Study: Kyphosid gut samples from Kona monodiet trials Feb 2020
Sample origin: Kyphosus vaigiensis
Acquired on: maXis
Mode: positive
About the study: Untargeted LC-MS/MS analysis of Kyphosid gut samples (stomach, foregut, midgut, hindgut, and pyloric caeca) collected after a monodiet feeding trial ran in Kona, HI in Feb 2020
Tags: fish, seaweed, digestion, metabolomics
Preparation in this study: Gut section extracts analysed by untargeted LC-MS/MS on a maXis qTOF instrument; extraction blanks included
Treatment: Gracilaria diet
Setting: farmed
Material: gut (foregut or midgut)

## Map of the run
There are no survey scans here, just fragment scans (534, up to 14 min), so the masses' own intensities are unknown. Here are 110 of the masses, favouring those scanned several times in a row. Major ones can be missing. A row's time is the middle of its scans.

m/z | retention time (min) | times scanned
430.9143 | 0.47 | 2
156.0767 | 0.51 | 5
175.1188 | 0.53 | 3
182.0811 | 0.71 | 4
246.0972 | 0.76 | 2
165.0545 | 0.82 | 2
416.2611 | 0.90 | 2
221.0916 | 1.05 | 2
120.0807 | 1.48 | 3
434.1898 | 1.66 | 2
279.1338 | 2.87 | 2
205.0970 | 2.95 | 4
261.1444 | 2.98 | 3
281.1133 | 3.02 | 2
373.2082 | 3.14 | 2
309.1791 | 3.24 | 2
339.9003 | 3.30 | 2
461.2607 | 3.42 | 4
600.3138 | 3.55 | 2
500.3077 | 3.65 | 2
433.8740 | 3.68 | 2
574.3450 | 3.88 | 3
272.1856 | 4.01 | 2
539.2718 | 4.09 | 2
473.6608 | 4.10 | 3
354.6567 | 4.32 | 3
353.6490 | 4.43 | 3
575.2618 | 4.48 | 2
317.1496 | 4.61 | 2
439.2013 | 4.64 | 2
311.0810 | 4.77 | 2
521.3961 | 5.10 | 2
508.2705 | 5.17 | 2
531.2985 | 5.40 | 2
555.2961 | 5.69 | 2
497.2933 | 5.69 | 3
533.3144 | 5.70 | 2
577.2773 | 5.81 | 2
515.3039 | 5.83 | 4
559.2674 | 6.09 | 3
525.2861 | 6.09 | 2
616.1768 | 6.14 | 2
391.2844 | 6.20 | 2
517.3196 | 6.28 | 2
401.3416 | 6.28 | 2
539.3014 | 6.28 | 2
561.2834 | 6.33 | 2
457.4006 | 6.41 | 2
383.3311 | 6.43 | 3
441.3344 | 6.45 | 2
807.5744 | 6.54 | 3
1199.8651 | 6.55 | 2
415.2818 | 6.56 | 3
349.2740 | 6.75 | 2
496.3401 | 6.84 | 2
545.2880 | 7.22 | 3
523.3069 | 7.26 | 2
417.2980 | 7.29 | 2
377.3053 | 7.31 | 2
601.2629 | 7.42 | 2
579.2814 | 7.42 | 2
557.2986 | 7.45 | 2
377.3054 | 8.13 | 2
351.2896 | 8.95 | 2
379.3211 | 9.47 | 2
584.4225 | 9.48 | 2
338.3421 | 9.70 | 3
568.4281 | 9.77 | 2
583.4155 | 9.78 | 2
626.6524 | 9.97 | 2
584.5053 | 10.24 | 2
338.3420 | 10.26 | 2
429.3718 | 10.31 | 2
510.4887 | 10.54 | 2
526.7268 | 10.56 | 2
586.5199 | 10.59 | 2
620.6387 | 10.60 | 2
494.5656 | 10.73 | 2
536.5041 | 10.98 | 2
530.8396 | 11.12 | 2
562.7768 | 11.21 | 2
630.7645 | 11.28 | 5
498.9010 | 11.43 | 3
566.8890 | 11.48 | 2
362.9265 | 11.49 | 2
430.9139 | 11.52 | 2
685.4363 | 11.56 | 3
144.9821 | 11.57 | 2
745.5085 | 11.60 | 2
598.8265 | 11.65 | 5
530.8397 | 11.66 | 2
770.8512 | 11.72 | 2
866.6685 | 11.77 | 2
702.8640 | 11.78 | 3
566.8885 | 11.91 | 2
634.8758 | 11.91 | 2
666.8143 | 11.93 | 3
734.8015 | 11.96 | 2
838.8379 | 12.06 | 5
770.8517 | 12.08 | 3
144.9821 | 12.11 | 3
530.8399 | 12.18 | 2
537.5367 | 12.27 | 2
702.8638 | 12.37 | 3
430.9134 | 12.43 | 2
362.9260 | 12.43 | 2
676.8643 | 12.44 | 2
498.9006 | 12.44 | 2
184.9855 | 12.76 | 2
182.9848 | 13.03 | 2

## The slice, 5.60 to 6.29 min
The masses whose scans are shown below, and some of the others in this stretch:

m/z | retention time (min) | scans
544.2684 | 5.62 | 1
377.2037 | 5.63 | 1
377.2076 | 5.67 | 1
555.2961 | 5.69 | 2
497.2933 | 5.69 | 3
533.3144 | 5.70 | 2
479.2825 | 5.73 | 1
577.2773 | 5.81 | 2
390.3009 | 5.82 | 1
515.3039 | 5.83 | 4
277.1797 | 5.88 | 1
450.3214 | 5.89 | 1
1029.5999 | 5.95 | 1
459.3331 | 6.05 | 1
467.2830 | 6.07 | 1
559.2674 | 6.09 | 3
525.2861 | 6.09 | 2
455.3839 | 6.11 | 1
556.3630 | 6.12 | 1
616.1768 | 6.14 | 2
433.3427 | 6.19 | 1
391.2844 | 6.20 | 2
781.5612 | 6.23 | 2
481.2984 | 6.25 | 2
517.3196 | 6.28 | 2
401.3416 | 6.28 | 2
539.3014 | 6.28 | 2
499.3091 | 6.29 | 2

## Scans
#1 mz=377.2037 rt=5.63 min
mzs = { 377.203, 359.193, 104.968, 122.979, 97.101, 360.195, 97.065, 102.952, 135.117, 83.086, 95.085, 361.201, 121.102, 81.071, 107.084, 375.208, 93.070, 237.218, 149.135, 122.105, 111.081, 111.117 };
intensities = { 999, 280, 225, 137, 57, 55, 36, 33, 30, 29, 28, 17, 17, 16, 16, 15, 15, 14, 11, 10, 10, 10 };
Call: Losses from the precursor: H2O to 359.193. Small ions: 135.117 C10H15+, 121.102 C9H13+, 97.101 C7H13+, 95.085 C7H11+, 93.070 C7H9+.

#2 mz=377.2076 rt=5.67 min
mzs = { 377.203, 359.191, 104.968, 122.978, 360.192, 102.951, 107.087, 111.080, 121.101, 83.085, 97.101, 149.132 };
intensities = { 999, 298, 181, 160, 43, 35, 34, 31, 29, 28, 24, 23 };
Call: Small ions: 149.132 C11H17+, 121.101 C9H13+, 97.101 C7H13+, 83.085 C6H11+.

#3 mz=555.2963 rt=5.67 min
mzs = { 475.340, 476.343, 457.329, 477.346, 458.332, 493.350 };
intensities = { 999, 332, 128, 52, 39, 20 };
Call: C27H48NaO8S+; most likely C27H48O8S as [M+Na]+. No structure assigned. Class: Steroids and steroid derivatives.
Peak formulas, by exact mass: 457.329 C27H46NaO4+ (H2O4S lost); 475.340 C27H48NaO5+ (SO3 lost)

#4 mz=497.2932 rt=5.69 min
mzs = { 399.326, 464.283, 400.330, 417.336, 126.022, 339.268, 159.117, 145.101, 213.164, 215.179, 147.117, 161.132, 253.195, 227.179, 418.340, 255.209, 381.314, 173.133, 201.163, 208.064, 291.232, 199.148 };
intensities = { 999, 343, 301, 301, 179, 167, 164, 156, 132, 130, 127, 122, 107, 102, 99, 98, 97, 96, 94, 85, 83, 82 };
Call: 5b-Cyprinol sulfate, CC(CCCC(CO)COS(=O)(=O)O)C1CCC2C3C(O)CC4CC(O)CCC4(C)C3CC(O)C12C or a close isomer (C27H48O8S, [M+H-2H2O]+).
Peak formulas, by exact mass: 145.101 C11H13+; 147.117 C11H15+; 159.117 C12H15+; 161.132 C12H17+; 173.133 C13H17+; 199.148 C15H19+; 201.163 C15H21+; 213.164 C16H21+; 215.179 C16H23+; 227.179 C17H23+; 253.195 C19H25+; 291.232 C19H31O2+; 339.268 C24H35O+; 399.326 C27H43O2+ (H2O4S lost); 417.336 C27H45O3+ (SO3 lost)
Possible structures for C27H48O8S [M+H-2H2O]+ (probability): 5b-Cyprinol sulfate, CC(CCCC(CO)COS(=O)(=O)O)C1CCC2C3C(O)CC4CC(O)CCC4(C)C3CC(O)C12C: 29%; other: 71%

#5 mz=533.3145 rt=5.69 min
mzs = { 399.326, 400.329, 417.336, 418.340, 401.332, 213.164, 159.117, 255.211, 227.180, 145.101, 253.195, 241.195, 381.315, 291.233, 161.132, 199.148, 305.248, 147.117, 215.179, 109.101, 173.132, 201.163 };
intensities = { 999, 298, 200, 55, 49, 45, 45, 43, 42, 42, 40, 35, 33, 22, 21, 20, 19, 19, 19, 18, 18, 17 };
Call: Comes out with scan 3, and the two masses fit one molecule, C27H48O8S, as [M+Na]+ there and [M+H]+ here. So this ion is probably C27H49O8S+.

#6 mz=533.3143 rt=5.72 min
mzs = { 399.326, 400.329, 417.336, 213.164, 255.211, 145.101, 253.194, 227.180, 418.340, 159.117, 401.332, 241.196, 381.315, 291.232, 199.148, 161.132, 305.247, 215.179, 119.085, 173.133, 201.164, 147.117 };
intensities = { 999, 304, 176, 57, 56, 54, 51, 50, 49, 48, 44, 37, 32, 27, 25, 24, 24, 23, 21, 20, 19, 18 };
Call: Comes out with scan 3, and together they fit one molecule, C27H48O8S, as [M+Na]+ there and [M+H]+ here. So this ion is probably C27H49O8S+.

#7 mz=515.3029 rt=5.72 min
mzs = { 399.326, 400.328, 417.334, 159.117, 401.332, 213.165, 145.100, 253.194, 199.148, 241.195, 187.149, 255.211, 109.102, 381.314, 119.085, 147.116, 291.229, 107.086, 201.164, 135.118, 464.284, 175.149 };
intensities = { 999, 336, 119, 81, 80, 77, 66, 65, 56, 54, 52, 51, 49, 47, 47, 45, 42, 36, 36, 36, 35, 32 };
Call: Ion formula C27H47O7S+; adduct and structure open. A better scan would help confirm this.

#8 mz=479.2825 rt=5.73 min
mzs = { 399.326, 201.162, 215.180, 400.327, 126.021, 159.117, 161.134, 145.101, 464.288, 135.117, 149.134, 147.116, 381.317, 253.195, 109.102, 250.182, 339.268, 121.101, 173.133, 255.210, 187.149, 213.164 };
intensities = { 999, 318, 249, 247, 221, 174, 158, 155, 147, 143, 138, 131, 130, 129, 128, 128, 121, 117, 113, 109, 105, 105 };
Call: C27H43O5S+; most likely C27H46O7S as [M+H-2H2O]+. No structure assigned. Class: Steroids and steroid derivatives.
Peak formulas, by exact mass: 109.102 C8H13+; 121.101 C9H13+; 135.117 C10H15+; 145.101 C11H13+; 147.116 C11H15+; 159.117 C12H15+; 173.133 C13H17+; 187.149 C14H19+; 213.164 C16H21+; 215.180 C16H23+; 253.195 C19H25+; 255.210 C19H27+; 339.268 C24H35O+; 399.326 C27H43O2+ (SO3 lost)

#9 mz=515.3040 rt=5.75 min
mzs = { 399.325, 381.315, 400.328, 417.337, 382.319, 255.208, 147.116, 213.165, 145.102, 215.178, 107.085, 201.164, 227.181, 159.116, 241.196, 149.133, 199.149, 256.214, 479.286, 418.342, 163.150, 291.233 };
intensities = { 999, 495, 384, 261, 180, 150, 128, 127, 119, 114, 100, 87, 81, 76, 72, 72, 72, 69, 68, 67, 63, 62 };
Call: Ion formula C27H47O7S+; adduct and structure open. A better scan would help confirm this.

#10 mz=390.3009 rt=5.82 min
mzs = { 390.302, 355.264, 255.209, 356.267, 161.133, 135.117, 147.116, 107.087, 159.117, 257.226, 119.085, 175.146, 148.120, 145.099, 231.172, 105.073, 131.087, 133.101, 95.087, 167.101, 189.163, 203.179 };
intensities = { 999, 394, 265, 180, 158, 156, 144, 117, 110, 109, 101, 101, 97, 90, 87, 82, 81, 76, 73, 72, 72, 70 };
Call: Ion formula C24H40NO3+; adduct and structure open.
Peak formulas, by exact mass: 107.087 C8H11+; 119.085 C9H11+; 133.101 C10H13+; 135.117 C10H15+; 147.116 C11H15+; 159.117 C12H15+; 161.133 C12H17+; 203.179 C15H23+; 257.226 C19H29+; 355.264 C24H35O2+ (H2O + NH3 lost); 390.302 C24H40NO3+ (precursor)

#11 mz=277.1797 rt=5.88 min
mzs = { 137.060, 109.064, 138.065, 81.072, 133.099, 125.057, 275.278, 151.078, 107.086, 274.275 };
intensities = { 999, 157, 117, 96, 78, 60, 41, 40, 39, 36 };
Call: Ion formula C17H25O3+; adduct and structure open. A better scan would help confirm this.
Peak formulas, by exact mass: 109.064 C7H9O+; 137.060 C8H9O2+

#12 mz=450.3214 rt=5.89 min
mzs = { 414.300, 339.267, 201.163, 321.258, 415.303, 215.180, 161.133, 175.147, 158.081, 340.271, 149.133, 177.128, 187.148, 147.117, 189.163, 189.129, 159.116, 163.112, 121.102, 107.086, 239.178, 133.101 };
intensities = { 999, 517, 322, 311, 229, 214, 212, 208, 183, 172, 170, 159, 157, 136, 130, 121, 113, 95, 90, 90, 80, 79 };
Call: Likely Glycoursodeoxycholic acid, CC(CCC(=O)NCC(=O)O)C1CCC2C3C(O)CC4CC(O)CCC4(C)C3CCC12C (C26H43NO5, [M+H]+).
Peak formulas, by exact mass: 107.086 C8H11+; 133.101 C10H13+; 147.117 C11H15+; 149.133 C11H17+; 158.081 C7H12NO3+ (*C(C)CCC(=O)NCC(=O)O); 159.116 C12H15+; 161.133 C12H17+; 163.112 C11H15O+; 177.128 C12H17O+; 187.148 C14H19+; 201.163 C15H21+; 215.180 C16H23+; 321.258 C24H33+; 414.300 C26H40NO3+ (2 H2O lost)
Possible structures for C26H43NO5 [M+H]+ (probability): Glycoursodeoxycholic acid, CC(CCC(=O)NCC(=O)O)C1CCC2C3C(O)CC4CC(O)CCC4(C)C3CCC12C: 83%; glycodeoxycholic acid, CC(CCC(=O)NCC(=O)O)C1CCC2C3CCC4CC(O)CCC4(C)C3CC(O)C12C: 3%; other: 14%

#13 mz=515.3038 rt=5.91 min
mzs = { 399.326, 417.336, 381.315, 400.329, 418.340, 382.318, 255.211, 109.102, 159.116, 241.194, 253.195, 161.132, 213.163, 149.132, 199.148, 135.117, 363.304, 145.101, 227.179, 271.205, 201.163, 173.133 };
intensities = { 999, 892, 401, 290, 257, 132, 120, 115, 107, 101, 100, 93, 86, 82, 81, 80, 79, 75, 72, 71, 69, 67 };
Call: Ion formula C27H47O7S+; adduct and structure open.

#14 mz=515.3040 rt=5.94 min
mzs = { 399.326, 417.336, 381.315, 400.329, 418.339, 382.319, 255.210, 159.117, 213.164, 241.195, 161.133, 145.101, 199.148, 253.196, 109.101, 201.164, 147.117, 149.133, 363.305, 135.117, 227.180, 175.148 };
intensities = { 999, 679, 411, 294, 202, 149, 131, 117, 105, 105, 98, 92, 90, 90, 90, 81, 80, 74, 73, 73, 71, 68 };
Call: Ion formula C27H47O7S+; adduct and structure open.

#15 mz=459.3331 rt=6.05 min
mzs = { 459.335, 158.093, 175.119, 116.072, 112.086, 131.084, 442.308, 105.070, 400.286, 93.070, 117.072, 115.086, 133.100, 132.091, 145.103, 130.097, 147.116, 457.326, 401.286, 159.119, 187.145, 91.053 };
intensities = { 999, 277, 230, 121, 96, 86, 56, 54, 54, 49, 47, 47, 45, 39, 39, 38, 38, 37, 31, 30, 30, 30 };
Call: [M+H]+ of FA 20:5 amide of arginine, C26H42N4O3; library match, given at the level the spectrum supports. Double-bond position and branching are not determined.
Peak formulas, by exact mass: 91.053 C7H7+; 93.070 C7H9+; 105.070 C8H9+; 112.086 C5H10N3+; 115.086 C5H11N2O+; 130.097 C5H12N3O+; 147.116 C11H15+; 158.093 C6H12N3O2+; 175.119 C6H15N4O2+; 442.308 C26H40N3O3+ (NH3 lost); 459.335 C26H43N4O3+ (precursor)

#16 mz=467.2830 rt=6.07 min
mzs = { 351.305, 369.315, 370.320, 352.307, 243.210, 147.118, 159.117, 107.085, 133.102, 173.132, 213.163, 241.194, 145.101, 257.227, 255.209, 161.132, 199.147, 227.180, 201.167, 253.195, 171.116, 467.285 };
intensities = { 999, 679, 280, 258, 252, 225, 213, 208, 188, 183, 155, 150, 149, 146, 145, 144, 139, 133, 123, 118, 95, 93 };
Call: C26H43O5S+; most likely C26H46O7S as [M+H-2H2O]+. No structure assigned.
Peak formulas, by exact mass: 107.085 C8H11+; 133.102 C10H13+; 145.101 C11H13+; 159.117 C12H15+; 161.132 C12H17+; 171.116 C13H15+; 173.132 C13H17+; 201.167 C12H25S+; 213.163 C16H21+; 227.180 C17H23+; 243.210 C18H27+; 253.195 C19H25+; 257.227 C19H29+; 369.315 C26H41O+ (H2O4S lost); 467.285 C26H43O5S+ (precursor)

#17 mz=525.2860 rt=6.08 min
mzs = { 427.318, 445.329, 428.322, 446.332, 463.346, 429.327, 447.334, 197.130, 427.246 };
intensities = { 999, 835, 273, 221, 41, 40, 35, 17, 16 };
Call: C26H46NaO7S+; most likely C26H46O7S as [M+Na]+. No structure assigned.
Peak formulas, by exact mass: 427.318 C26H44NaO3+ (H2O4S lost); 445.329 C26H46NaO4+ (SO3 lost)

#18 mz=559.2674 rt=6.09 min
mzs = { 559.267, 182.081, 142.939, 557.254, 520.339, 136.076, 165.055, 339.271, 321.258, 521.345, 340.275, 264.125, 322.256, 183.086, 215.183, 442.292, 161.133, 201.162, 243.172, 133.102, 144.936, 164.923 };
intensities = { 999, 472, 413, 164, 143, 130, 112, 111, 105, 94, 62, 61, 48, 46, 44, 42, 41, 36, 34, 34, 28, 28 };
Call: Small ions: 161.133 C12H17+, 136.076 C8H10NO+, 133.102 C10H13+. Possible markers: 136.076 (tyrosine immonium).

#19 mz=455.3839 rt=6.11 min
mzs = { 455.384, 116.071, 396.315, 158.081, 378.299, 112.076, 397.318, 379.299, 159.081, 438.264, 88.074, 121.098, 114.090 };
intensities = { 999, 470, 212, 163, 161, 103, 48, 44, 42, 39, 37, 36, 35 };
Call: Ion formula C26H51N2O4+; adduct and structure open.
Peak formulas, by exact mass: 112.076 C6H10NO+; 116.071 C5H10NO2+; 158.081 C7H12NO3+; 159.081 C11H11O+; 378.299 C23H40NO3+; 455.384 C26H51N2O4+ (precursor)

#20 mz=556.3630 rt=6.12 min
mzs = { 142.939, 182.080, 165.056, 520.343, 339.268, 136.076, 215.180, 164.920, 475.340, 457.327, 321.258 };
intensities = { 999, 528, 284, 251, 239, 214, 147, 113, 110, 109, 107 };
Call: Ion formula C33H50NO6+; adduct and structure open.

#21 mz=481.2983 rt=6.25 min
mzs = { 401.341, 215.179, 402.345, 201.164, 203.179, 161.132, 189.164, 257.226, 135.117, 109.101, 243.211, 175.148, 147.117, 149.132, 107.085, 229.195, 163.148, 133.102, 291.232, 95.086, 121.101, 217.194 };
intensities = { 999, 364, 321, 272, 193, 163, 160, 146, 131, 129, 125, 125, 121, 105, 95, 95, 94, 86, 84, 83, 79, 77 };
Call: C27H45O5S+; most likely C27H48O7S as [M+H-2H2O]+. No structure assigned.
Peak formulas, by exact mass: 95.086 C7H11+; 107.085 C8H11+; 109.101 C8H13+; 121.101 C9H13+; 133.102 C10H13+; 135.117 C10H15+; 147.117 C11H15+; 149.132 C11H17+; 161.132 C12H17+; 163.148 C12H19+; 175.148 C13H19+; 189.164 C14H21+; 201.164 C15H21+; 203.179 C15H23+; 215.179 C16H23+; 217.194 C16H25+; 229.195 C17H25+; 243.211 C18H27+; 257.226 C19H29+; 291.232 C19H31O2+; 401.341 C27H45O2+ (SO3 lost)

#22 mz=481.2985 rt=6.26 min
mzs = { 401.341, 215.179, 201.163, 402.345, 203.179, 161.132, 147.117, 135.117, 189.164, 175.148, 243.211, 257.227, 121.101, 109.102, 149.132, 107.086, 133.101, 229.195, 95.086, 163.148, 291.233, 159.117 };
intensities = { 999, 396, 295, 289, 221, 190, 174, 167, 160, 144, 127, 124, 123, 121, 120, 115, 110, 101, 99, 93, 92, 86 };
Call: C27H45O5S+; most likely C27H48O7S as [M+H-2H2O]+. No structure assigned.
Peak formulas, by exact mass: 95.086 C7H11+; 107.086 C8H11+; 109.102 C8H13+; 121.101 C9H13+; 133.101 C10H13+; 135.117 C10H15+; 147.117 C11H15+; 149.132 C11H17+; 159.117 C12H15+; 161.132 C12H17+; 163.148 C12H19+; 175.148 C13H19+; 189.164 C14H21+; 201.163 C15H21+; 203.179 C15H23+; 215.179 C16H23+; 229.195 C17H25+; 243.211 C18H27+; 257.227 C19H29+; 291.233 C19H31O2+; 401.341 C27H45O2+ (SO3 lost)

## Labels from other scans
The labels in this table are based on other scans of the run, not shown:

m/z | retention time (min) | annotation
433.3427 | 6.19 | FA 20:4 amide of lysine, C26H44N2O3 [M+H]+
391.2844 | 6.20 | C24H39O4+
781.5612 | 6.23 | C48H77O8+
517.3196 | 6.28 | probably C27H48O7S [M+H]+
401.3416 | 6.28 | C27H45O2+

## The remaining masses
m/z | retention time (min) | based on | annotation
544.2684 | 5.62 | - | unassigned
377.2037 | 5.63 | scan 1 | unassigned
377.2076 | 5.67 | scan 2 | unassigned
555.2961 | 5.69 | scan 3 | probably C27H48O8S [M+Na]+
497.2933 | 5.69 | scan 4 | 5b-Cyprinol sulfate or an isomer, C27H48O8S [M+H-2H2O]+
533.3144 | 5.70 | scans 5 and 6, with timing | probably [M+H]+ of the molecule that gives 555.2961 (C27H48O8S)
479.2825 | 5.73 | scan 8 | probably C27H46O7S [M+H-2H2O]+
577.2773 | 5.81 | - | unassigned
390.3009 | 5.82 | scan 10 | C24H40NO3+
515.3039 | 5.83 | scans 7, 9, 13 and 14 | probably C27H47O7S+
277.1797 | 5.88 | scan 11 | probably C17H25O3+
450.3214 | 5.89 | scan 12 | likely Glycoursodeoxycholic acid, C26H43NO5 [M+H]+
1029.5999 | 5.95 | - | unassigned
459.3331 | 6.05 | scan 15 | putatively FA 20:5 amide of arginine, C26H42N4O3 [M+H]+
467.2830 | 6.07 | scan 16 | probably C26H46O7S [M+H-2H2O]+
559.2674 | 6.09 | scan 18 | unassigned
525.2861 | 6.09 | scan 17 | probably C26H46O7S [M+Na]+
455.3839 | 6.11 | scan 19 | C26H51N2O4+
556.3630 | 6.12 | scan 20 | probably C33H50NO6+
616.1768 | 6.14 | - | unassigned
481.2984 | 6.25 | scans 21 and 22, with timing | probably [M+H-2H2O]+ of the molecule that gives 517.3196 (C27H48O7S)
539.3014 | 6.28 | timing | probably [M+Na]+ of the molecule that gives 517.3196 (C27H48O7S)
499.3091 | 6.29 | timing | probably [M+H-H2O]+ of the molecule that gives 517.3196 (C27H48O7S)

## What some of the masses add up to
- At 5.69 min, 2 masses probably come from one molecule, C27H48O8S: 555.2961 [M+Na]+ and 533.3144 [M+H]+.
- At 6.28 min, 4 masses probably come from one molecule, C27H48O7S: 517.3196 [M+H]+, 539.3014 [M+Na]+, 499.3091 [M+H-H2O]+ and 481.2984 [M+H-2H2O]+.